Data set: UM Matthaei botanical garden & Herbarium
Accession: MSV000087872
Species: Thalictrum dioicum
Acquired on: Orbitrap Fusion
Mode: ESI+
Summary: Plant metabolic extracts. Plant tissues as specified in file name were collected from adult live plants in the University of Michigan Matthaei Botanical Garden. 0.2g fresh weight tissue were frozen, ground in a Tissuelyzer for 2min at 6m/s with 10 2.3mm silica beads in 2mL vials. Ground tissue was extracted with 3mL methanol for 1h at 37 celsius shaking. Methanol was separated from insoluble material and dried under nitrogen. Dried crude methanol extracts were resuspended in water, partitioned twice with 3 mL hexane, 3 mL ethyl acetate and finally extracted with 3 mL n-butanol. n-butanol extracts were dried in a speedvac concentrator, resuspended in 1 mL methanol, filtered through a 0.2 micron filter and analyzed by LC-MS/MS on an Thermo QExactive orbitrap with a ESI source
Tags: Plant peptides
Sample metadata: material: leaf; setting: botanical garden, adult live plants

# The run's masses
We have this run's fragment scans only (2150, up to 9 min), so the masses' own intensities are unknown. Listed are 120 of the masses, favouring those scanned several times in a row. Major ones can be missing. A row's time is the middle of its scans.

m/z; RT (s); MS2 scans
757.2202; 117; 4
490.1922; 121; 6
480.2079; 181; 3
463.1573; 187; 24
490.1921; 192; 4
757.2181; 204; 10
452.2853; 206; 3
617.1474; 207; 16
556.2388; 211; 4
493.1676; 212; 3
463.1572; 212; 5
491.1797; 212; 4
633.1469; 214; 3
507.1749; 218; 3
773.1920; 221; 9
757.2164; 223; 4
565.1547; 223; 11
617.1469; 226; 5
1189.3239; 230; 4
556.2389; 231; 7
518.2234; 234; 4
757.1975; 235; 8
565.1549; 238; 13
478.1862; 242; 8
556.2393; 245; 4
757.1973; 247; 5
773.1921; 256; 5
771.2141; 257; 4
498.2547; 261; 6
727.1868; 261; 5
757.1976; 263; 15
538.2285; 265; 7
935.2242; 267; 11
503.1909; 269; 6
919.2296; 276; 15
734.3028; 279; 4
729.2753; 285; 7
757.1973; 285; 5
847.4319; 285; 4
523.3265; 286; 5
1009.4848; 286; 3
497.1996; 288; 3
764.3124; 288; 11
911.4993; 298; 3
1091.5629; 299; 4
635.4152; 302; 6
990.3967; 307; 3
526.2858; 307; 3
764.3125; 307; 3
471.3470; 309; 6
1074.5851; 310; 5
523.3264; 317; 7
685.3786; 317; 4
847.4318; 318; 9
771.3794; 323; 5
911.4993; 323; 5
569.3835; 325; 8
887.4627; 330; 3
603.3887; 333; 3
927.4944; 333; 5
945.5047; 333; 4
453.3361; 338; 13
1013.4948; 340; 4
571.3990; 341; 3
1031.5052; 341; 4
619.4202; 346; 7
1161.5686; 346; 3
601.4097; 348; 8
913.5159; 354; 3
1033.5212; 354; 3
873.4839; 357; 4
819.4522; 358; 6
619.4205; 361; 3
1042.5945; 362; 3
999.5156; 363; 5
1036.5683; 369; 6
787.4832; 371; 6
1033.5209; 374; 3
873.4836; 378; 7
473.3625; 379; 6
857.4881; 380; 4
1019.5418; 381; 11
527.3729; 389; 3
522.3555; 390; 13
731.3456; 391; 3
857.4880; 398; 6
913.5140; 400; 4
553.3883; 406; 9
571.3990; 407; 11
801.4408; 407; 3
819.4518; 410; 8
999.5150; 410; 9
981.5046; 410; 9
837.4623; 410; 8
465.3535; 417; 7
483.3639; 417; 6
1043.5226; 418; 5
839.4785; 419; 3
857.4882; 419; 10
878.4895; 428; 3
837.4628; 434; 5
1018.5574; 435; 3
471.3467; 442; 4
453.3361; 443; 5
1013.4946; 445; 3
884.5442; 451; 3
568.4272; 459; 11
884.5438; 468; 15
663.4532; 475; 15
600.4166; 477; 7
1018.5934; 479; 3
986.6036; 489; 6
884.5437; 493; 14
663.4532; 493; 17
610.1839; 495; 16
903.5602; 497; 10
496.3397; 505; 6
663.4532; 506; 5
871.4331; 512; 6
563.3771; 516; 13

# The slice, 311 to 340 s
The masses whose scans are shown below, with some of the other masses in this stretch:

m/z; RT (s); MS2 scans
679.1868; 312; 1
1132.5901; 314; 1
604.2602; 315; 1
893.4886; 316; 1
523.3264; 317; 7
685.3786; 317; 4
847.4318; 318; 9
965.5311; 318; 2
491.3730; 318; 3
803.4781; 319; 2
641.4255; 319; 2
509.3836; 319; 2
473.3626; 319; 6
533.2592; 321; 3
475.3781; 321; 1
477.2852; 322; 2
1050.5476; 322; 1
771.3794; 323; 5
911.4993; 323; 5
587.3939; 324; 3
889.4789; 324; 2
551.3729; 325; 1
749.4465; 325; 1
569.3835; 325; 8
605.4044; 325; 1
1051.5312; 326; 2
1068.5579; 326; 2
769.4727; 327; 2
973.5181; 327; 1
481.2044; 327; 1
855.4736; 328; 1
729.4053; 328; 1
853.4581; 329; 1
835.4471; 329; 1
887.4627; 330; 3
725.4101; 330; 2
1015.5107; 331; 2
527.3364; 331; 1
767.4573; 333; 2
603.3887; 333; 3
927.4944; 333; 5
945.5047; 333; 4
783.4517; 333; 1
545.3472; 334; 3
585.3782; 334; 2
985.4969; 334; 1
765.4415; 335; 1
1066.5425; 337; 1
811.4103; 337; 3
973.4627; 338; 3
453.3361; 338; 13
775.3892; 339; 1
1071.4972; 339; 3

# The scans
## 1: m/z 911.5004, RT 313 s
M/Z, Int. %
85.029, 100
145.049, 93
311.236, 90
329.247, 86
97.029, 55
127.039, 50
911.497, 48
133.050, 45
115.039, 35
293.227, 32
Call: Tentative composition C47H75O17+. (p = 0.84). Class: Prenol lipids.
Fragment ions:
911.497 precursor
329.247 C22H33O2+
311.236 C22H31O+
293.227 C22H29+
133.050 C5H9O4+
115.039 C5H7O3+
97.029 C5H5O2+
85.029 C4H5O2+

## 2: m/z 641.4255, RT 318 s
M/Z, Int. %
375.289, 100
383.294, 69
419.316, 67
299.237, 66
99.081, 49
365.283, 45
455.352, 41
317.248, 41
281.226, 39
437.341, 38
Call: Ion formula C35H61O10+; adduct and structure open. (p = 0.94).
Fragment ions:
419.316 C26H43O4+
375.289 C24H39O3+
317.248 C21H33O2+
299.237 C21H31O+
281.226 C21H29+
99.081 C6H11O+

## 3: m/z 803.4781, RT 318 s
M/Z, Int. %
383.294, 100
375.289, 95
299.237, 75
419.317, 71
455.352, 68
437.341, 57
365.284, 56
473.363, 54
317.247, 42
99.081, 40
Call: C41H71O15+; most likely C41H70O15 as [M+H]+. No structure assigned. (p = 0.86).
Fragment ions:
473.363 C30H49O4+
455.352 C30H47O3+
437.341 C30H45O2+
419.317 C26H43O4+
383.294 C26H39O2+
375.289 C24H39O3+
365.284 C26H37O+
317.247 C21H33O2+
299.237 C21H31O+
99.081 C6H11O+

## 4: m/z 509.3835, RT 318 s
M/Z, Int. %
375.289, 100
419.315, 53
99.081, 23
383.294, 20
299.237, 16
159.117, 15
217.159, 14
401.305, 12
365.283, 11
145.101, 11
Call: C30H53O6+; most likely C30H52O6 as [M+H]+. No structure assigned. (p = 0.92).
Fragment ions:
419.315 C26H43O4+ (C4H10O2 lost)
375.289 C24H39O3+ (C6H14O3 lost)
217.159 C15H21O+
99.081 C6H11O+

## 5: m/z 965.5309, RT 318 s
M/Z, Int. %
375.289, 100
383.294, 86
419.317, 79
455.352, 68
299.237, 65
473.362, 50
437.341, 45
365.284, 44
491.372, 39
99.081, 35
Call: Ion formula C47H81O20+; adduct and structure open. (p = 0.99).
Fragment ions:
491.372 C30H51O5+
473.362 C30H49O4+
455.352 C30H47O3+
437.341 C30H45O2+
419.317 C26H43O4+
383.294 C26H39O2+
375.289 C24H39O3+
365.284 C26H37O+
299.237 C21H31O+
99.081 C6H11O+

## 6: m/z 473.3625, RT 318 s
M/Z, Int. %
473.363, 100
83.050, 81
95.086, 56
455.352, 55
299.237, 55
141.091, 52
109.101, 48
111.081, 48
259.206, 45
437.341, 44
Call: Comes out with scan 4, and the two masses fit one molecule, C30H52O6, as [M+H]+ there and [M+H-2H2O]+ here. The ion is then C30H49O4+.
Fragment ions:
473.363 precursor
455.352 C30H47O3+ (H2O lost)
437.341 C30H45O2+ (2 H2O lost)
299.237 C21H31O+ (C9H18O3 lost)
259.206 C18H27O+
141.091 C8H13O2+
111.081 C7H11O+
109.101 C8H13+
95.086 C7H11+
83.050 C5H7O+

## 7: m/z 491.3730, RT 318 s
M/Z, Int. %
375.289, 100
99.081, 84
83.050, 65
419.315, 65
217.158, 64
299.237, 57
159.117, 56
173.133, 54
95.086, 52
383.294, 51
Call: Elutes with scan 4, and the two masses fit one molecule, C30H52O6, as [M+H]+ there and [M+H-H2O]+ here. The ion is then C30H51O5+.
Fragment ions:
419.315 C26H43O4+ (C4H8O lost)
375.289 C24H39O3+ (C6H12O2 lost)
299.237 C21H31O+ (C9H20O4 lost)
217.158 C15H21O+
99.081 C6H11O+
95.086 C7H11+
83.050 C5H7O+

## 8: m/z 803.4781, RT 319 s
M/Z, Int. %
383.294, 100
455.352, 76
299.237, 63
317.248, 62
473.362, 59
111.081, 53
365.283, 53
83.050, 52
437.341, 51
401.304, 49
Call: C41H71O15+; most likely C41H70O15 as [M+H]+. No structure assigned. (p = 0.86).
Fragment ions:
473.362 C30H49O4+
455.352 C30H47O3+
437.341 C30H45O2+
401.304 C26H41O3+
383.294 C26H39O2+
365.283 C26H37O+
317.248 C21H33O2+
299.237 C21H31O+
111.081 C7H11O+
83.050 C5H7O+

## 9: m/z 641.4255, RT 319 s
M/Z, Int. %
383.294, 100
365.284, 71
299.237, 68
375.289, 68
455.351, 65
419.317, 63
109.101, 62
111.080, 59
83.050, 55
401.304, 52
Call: Ion formula C35H61O10+; adduct and structure open. (p = 0.94).
Fragment ions:
419.317 C26H43O4+
401.304 C26H41O3+
375.289 C24H39O3+
299.237 C21H31O+
111.080 C7H11O+
109.101 C8H13+
83.050 C5H7O+

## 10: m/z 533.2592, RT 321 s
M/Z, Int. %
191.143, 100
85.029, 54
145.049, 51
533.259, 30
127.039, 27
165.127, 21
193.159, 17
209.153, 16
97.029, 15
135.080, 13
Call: Ion formula C25H41O12+; adduct and structure open. (p = 0.98).
Fragment ions:
533.259 precursor
209.153 C13H21O2+
193.159 C13H21O+
191.143 C13H19O+
165.127 C11H17O+
135.080 C9H11O+
97.029 C5H5O2+
85.029 C4H5O2+

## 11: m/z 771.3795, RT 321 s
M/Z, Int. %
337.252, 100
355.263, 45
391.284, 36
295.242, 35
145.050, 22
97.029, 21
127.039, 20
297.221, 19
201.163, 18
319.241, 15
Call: Ion formula C38H59O16+; adduct and structure open. (p = 0.94). Class: Steroids and steroid derivatives.
Fragment ions:
391.284 C24H39O4+
355.263 C24H35O2+
337.252 C24H33O+
297.221 C21H29O+
295.242 C22H31+
97.029 C5H5O2+

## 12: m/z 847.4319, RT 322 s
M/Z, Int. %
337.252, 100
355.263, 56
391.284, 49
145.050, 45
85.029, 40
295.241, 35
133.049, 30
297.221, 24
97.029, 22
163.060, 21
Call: C41H67O18+; most likely C41H66O18 as [M+H]+. No structure assigned. (p = 0.97). Class: Steroids and steroid derivatives.
Fragment ions:
391.284 C24H39O4+
355.263 C24H35O2+
337.252 C24H33O+
297.221 C21H29O+
295.241 C22H31+
163.060 C6H11O5+
133.049 C5H9O4+
97.029 C5H5O2+
85.029 C4H5O2+

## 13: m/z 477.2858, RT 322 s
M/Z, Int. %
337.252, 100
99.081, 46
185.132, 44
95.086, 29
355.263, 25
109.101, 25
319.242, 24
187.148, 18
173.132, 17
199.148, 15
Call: Ion formula C27H41O7+; adduct and structure open. May be an in-source fragment. (p = 0.90).
Fragment ions:
355.263 C24H35O2+ (C3H6O5 lost)
337.252 C24H33O+ (C3H8O6 lost)
319.242 C24H31+
199.148 C15H19+
185.132 C14H17+
109.101 C8H13+
99.081 C6H11O+
95.086 C7H11+

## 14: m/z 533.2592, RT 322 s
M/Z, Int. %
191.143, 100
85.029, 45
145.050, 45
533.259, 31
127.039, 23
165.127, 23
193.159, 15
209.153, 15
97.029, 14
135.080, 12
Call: Ion formula C25H41O12+; adduct and structure open. (p = 0.98).
Fragment ions:
533.259 precursor
209.153 C13H21O2+
193.159 C13H21O+
191.143 C13H19O+
165.127 C11H17O+
135.080 C9H11O+
97.029 C5H5O2+
85.029 C4H5O2+

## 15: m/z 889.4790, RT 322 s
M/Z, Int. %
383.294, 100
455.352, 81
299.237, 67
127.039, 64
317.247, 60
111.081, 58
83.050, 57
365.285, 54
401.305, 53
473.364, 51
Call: C44H73O18+; most likely C44H72O18 as [M+H]+. No structure assigned. (p = 0.96). Class: Steroids and steroid derivatives.
Fragment ions:
473.364 C30H49O4+
455.352 C30H47O3+
401.305 C26H41O3+
383.294 C26H39O2+
365.285 C26H37O+
317.247 C21H33O2+
299.237 C21H31O+
111.081 C7H11O+
83.050 C5H7O+

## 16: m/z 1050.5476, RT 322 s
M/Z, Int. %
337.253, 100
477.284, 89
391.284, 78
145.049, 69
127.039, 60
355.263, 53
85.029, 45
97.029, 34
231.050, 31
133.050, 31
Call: C50H84NO22+; most likely C50H80O22 as [M+NH4]+. No structure assigned. (p = 0.94).
Fragment ions:
477.284 C27H41O7+
391.284 C24H39O4+
355.263 C24H35O2+
337.253 C24H33O+
231.050 C9H11O7+
133.050 C5H9O4+
97.029 C5H5O2+
85.029 C4H5O2+

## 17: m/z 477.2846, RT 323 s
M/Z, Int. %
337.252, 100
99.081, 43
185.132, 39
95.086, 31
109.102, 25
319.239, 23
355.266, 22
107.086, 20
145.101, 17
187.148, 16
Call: Ion formula C27H41O7+; adduct and structure open. This scan alone may not settle the call. (p = 0.93).
Fragment ions:
337.252 C24H33O+ (C3H8O6 lost)
185.132 C14H17+
109.102 C8H13+
107.086 C8H11+
99.081 C6H11O+
95.086 C7H11+

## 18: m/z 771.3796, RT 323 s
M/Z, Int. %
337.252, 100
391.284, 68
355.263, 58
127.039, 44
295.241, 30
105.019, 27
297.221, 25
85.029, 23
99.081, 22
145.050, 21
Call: Ion formula C38H59O16+; adduct and structure open. (p = 0.94). Class: Steroids and steroid derivatives.
Fragment ions:
391.284 C24H39O4+
355.263 C24H35O2+
337.252 C24H33O+
297.221 C21H29O+
295.241 C22H31+
105.019 C3H5O4+
99.081 C6H11O+
85.029 C4H5O2+

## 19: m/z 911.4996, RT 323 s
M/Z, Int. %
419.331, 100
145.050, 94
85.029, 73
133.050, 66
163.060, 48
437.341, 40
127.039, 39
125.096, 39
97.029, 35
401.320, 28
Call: Ion formula C47H75O17+; adduct and structure open. (p = 0.99).
Fragment ions:
437.341 C30H45O2+
419.331 C30H43O+
401.320 C30H41+
163.060 C6H11O5+
133.050 C5H9O4+
125.096 C8H13O+
97.029 C5H5O2+
85.029 C4H5O2+

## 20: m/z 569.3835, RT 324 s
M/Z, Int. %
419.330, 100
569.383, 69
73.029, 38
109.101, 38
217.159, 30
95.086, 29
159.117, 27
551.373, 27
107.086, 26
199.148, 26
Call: Ion formula C35H53O6+; adduct and structure open. (p = 1.00).
Fragment ions:
569.383 precursor
551.373 C35H51O5+ (H2O lost)
419.330 C30H43O+ (C5H10O5 lost)
217.159 C15H21O+
199.148 C15H19+
109.101 C8H13+
107.086 C8H11+
95.086 C7H11+
73.029 C3H5O2+

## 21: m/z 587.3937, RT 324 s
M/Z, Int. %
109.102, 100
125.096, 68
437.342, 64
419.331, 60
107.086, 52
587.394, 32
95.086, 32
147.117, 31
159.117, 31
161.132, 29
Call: Ion formula C35H55O7+; adduct and structure open. (p = 1.00).
Fragment ions:
587.394 precursor
437.342 C30H45O2+ (C5H10O5 lost)
419.331 C30H43O+ (C5H12O6 lost)
125.096 C8H13O+
109.102 C8H13+
107.086 C8H11+
95.086 C7H11+

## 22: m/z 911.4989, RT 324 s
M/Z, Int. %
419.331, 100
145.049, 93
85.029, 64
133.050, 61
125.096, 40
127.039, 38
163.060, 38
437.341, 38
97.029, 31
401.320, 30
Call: Ion formula C47H75O17+; adduct and structure open. (p = 0.99).
Fragment ions:
437.341 C30H45O2+
419.331 C30H43O+
401.320 C30H41+
163.060 C6H11O5+
133.050 C5H9O4+
125.096 C8H13O+
97.029 C5H5O2+
85.029 C4H5O2+

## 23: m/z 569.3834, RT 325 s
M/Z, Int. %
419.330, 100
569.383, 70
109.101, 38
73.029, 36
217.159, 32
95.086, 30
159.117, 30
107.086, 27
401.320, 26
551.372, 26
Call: Ion formula C35H53O6+; adduct and structure open. (p = 1.00). Class: Prenol lipids.
Fragment ions:
569.383 precursor
551.372 C35H51O5+ (H2O lost)
419.330 C30H43O+ (C5H10O5 lost)
401.320 C30H41+ (C5H12O6 lost)
217.159 C15H21O+
109.101 C8H13+
107.086 C8H11+
95.086 C7H11+
73.029 C3H5O2+

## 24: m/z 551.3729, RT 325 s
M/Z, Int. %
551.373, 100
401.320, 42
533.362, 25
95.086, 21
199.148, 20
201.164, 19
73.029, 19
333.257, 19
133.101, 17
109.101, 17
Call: Tentative composition C35H51O5+. (p = 0.84).
Fragment ions:
551.373 precursor
533.362 C35H49O4+ (H2O lost)
401.320 C30H41+ (C5H10O5 lost)
333.257 C25H33+
199.148 C15H19+
109.101 C8H13+
95.086 C7H11+
73.029 C3H5O2+

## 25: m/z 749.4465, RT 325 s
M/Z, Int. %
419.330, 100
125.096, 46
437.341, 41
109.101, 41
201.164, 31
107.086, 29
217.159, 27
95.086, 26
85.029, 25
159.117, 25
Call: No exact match. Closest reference: Cauloside C, CC1(C)CCC2(C(=O)O)CCC3(C)C(=CCC4C5(C)CCC(OC6OCC(O)C(O)C6OC6OC(CO)C(O)C(O)C6O)C(C)(CO)C5CCC43C)C2C1 ([M+H]+ 767.4576), shifted by -18.0106 (-H2O). That gives C41H65O12+. The link is tentative.
Fragment ions:
437.341 C30H45O2+
419.330 C30H43O+
109.101 C8H13+
107.086 C8H11+
95.086 C7H11+
85.029 C4H5O2+

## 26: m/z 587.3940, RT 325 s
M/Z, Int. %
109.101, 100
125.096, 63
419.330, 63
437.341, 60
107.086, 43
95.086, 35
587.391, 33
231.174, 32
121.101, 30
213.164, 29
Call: Ion formula C35H55O7+; adduct and structure open. (p = 1.00).
Fragment ions:
587.391 precursor
437.341 C30H45O2+ (C5H10O5 lost)
419.330 C30H43O+ (C5H12O6 lost)
231.174 C16H23O+
213.164 C16H21+
125.096 C8H13O+
109.101 C8H13+
107.086 C8H11+
95.086 C7H11+

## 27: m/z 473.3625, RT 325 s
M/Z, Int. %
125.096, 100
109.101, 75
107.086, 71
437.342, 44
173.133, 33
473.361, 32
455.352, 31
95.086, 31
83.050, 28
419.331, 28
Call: Appears at about the same time as scan 4, and the two masses fit one molecule, C30H52O6, as [M+H]+ there and [M+H-2H2O]+ here. So this ion is probably C30H49O4+.
Fragment ions:
473.361 precursor
455.352 C30H47O3+ (H2O lost)
437.342 C30H45O2+ (2 H2O lost)
419.331 C30H43O+ (3 H2O lost)
109.101 C8H13+
107.086 C8H11+
95.086 C7H11+
83.050 C5H7O+

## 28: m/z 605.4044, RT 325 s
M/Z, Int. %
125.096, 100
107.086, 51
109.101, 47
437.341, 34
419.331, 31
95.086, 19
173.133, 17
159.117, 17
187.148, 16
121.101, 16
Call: Ion formula C35H57O8+; adduct and structure open. (p = 1.00).
Fragment ions:
437.341 C30H45O2+ (C5H12O6 lost)
125.096 C8H13O+
109.101 C8H13+
107.086 C8H11+
95.086 C7H11+

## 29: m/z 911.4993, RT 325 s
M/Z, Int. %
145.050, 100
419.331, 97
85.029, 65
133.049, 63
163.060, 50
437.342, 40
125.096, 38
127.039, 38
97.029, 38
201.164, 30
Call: Ion formula C47H75O17+; adduct and structure open. (p = 0.99).
Fragment ions:
437.342 C30H45O2+
419.331 C30H43O+
163.060 C6H11O5+
133.049 C5H9O4+
125.096 C8H13O+
97.029 C5H5O2+
85.029 C4H5O2+

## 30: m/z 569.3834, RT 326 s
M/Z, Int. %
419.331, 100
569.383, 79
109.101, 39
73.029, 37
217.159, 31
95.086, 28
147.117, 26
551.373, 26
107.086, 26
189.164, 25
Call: Ion formula C35H53O6+; adduct and structure open. (p = 1.00).
Fragment ions:
569.383 precursor
551.373 C35H51O5+ (H2O lost)
419.331 C30H43O+ (C5H10O5 lost)
217.159 C15H21O+
189.164 C14H21+
109.101 C8H13+
107.086 C8H11+
95.086 C7H11+
73.029 C3H5O2+

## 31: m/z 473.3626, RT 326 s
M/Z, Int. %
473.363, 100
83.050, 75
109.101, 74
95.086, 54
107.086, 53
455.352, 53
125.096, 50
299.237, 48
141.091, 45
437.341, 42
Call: Elutes with scan 4, and the two masses fit one molecule, C30H52O6, as [M+H]+ there and [M+H-2H2O]+ here. That would make the ion C30H49O4+.
Fragment ions:
473.363 precursor
455.352 C30H47O3+ (H2O lost)
437.341 C30H45O2+ (2 H2O lost)
299.237 C21H31O+ (C9H18O3 lost)
141.091 C8H13O2+
125.096 C8H13O+
109.101 C8H13+
107.086 C8H11+
95.086 C7H11+
83.050 C5H7O+

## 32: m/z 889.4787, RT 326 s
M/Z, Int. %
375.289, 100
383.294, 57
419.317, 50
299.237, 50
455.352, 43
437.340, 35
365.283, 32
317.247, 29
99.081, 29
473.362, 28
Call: C44H73O18+; most likely C44H72O18 as [M+H]+. No structure assigned. (p = 0.95). Class: Steroids and steroid derivatives.
Fragment ions:
473.362 C30H49O4+
455.352 C30H47O3+
437.340 C30H45O2+
419.317 C26H43O4+
383.294 C26H39O2+
375.289 C24H39O3+
365.283 C26H37O+
317.247 C21H33O2+
299.237 C21H31O+
99.081 C6H11O+

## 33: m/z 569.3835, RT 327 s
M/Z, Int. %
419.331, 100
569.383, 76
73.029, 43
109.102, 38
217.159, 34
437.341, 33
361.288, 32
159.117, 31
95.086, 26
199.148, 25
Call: Ion formula C35H53O6+; adduct and structure open. (p = 1.00).
Fragment ions:
569.383 precursor
437.341 C30H45O2+ (C5H8O4 lost)
419.331 C30H43O+ (C5H10O5 lost)
361.288 C27H37+
217.159 C15H21O+
199.148 C15H19+
109.102 C8H13+
95.086 C7H11+
73.029 C3H5O2+

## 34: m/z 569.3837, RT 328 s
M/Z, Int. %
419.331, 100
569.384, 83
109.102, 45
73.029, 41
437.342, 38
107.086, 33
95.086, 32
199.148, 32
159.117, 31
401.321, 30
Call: Ion formula C35H53O6+; adduct and structure open. (p = 1.00).
Fragment ions:
569.384 precursor
437.342 C30H45O2+ (C5H8O4 lost)
419.331 C30H43O+ (C5H10O5 lost)
401.321 C30H41+ (C5H12O6 lost)
199.148 C15H19+
109.102 C8H13+
107.086 C8H11+
95.086 C7H11+
73.029 C3H5O2+

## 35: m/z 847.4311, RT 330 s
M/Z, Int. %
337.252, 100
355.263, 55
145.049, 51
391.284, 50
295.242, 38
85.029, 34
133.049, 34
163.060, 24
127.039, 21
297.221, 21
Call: C41H67O18+; most likely C41H66O18 as [M+H]+. No structure assigned. (p = 0.97). Class: Steroids and steroid derivatives.
Fragment ions:
391.284 C24H39O4+
355.263 C24H35O2+
337.252 C24H33O+
297.221 C21H29O+
295.242 C22H31+
163.060 C6H11O5+
133.049 C5H9O4+
85.029 C4H5O2+

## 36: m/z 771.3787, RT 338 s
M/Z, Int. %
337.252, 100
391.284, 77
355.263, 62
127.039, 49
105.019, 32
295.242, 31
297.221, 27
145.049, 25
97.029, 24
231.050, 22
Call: Ion formula C38H59O16+; adduct and structure open. (p = 0.94). Class: Steroids and steroid derivatives.
Fragment ions:
391.284 C24H39O4+
355.263 C24H35O2+
337.252 C24H33O+
297.221 C21H29O+
295.242 C22H31+
231.050 C9H11O7+
105.019 C3H5O4+
97.029 C5H5O2+

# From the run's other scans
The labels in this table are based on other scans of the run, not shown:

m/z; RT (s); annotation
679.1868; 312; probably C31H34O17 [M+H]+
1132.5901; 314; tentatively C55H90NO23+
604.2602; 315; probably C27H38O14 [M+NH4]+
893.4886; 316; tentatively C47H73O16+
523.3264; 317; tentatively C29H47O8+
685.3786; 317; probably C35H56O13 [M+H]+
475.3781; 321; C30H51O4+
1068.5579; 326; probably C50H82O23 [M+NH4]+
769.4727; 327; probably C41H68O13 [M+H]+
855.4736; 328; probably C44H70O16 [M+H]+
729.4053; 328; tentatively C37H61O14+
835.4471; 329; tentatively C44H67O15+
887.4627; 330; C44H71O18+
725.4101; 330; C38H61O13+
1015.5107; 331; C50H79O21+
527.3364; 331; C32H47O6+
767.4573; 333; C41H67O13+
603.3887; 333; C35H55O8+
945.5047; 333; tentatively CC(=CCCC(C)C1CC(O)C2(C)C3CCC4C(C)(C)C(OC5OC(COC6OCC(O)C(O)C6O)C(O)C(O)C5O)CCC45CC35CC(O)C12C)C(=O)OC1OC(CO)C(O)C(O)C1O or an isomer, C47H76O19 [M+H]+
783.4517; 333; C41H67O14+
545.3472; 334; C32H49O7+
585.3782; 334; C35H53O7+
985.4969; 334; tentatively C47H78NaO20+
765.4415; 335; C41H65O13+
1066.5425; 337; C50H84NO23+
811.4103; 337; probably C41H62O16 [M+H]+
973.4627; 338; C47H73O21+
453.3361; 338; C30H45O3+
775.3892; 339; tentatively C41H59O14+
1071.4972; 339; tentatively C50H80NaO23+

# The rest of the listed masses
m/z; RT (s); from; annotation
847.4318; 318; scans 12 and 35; probably C41H66O18 [M+H]+
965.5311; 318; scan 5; C47H81O20+
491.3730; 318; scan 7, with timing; probably [M+H-H2O]+ of the molecule that gives 509.3836 (C30H52O6)
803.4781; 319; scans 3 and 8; probably C41H70O15 [M+H]+
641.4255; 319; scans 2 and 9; C35H61O10+
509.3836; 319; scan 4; probably C30H52O6 [M+H]+
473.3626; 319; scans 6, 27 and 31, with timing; probably [M+H-2H2O]+ of the molecule that gives 509.3836 (C30H52O6)
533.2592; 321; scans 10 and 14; C25H41O12+
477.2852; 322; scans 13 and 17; probably C27H41O7+
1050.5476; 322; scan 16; probably C50H80O22 [M+NH4]+
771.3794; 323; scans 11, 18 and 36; C38H59O16+
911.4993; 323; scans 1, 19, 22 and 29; tentatively C47H75O17+
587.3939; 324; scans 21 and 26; C35H55O7+
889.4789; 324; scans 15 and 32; probably C44H72O18 [M+H]+
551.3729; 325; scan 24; tentatively C35H51O5+
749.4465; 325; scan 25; C41H65O12+
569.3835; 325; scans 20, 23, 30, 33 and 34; C35H53O6+
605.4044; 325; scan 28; C35H57O8+
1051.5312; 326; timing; probably [M+H]+ of the molecule that gives 1068.5579 (C50H82O23)
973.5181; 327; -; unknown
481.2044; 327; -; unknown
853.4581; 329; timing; probably [M+H-2H2O]+ of the molecule that gives 889.4789 (C44H72O18)
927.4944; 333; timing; probably [M+H-H2O]+ of the molecule that gives 945.5047 (C47H76O19)

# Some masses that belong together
- At 319 s, 3 masses probably come from one molecule, C30H52O6: 509.3836 [M+H]+, 491.3730 [M+H-H2O]+ and 473.3626 [M+H-2H2O]+.
- At 324 s, 2 masses probably come from one molecule, C44H72O18: 889.4789 [M+H]+ and 853.4581 [M+H-2H2O]+.
- At 326 s, 2 masses probably come from one molecule, C50H82O23: 1068.5579 [M+NH4]+ and 1051.5312 [M+H]+.
- At 333 s, 2 masses probably come from one molecule, tentatively CC(=CCCC(C)C1CC(O)C2(C)C3CCC4C(C)(C)C(OC5OC(COC6OCC(O)C(O)C6O)C(O)C(O)C5O)CCC45CC35CC(O)C12C)C(=O)OC1OC(CO)C(O)C(O)C1O or an isomer (C47H76O19): 945.5047 [M+H]+ and 927.4944 [M+H-H2O]+.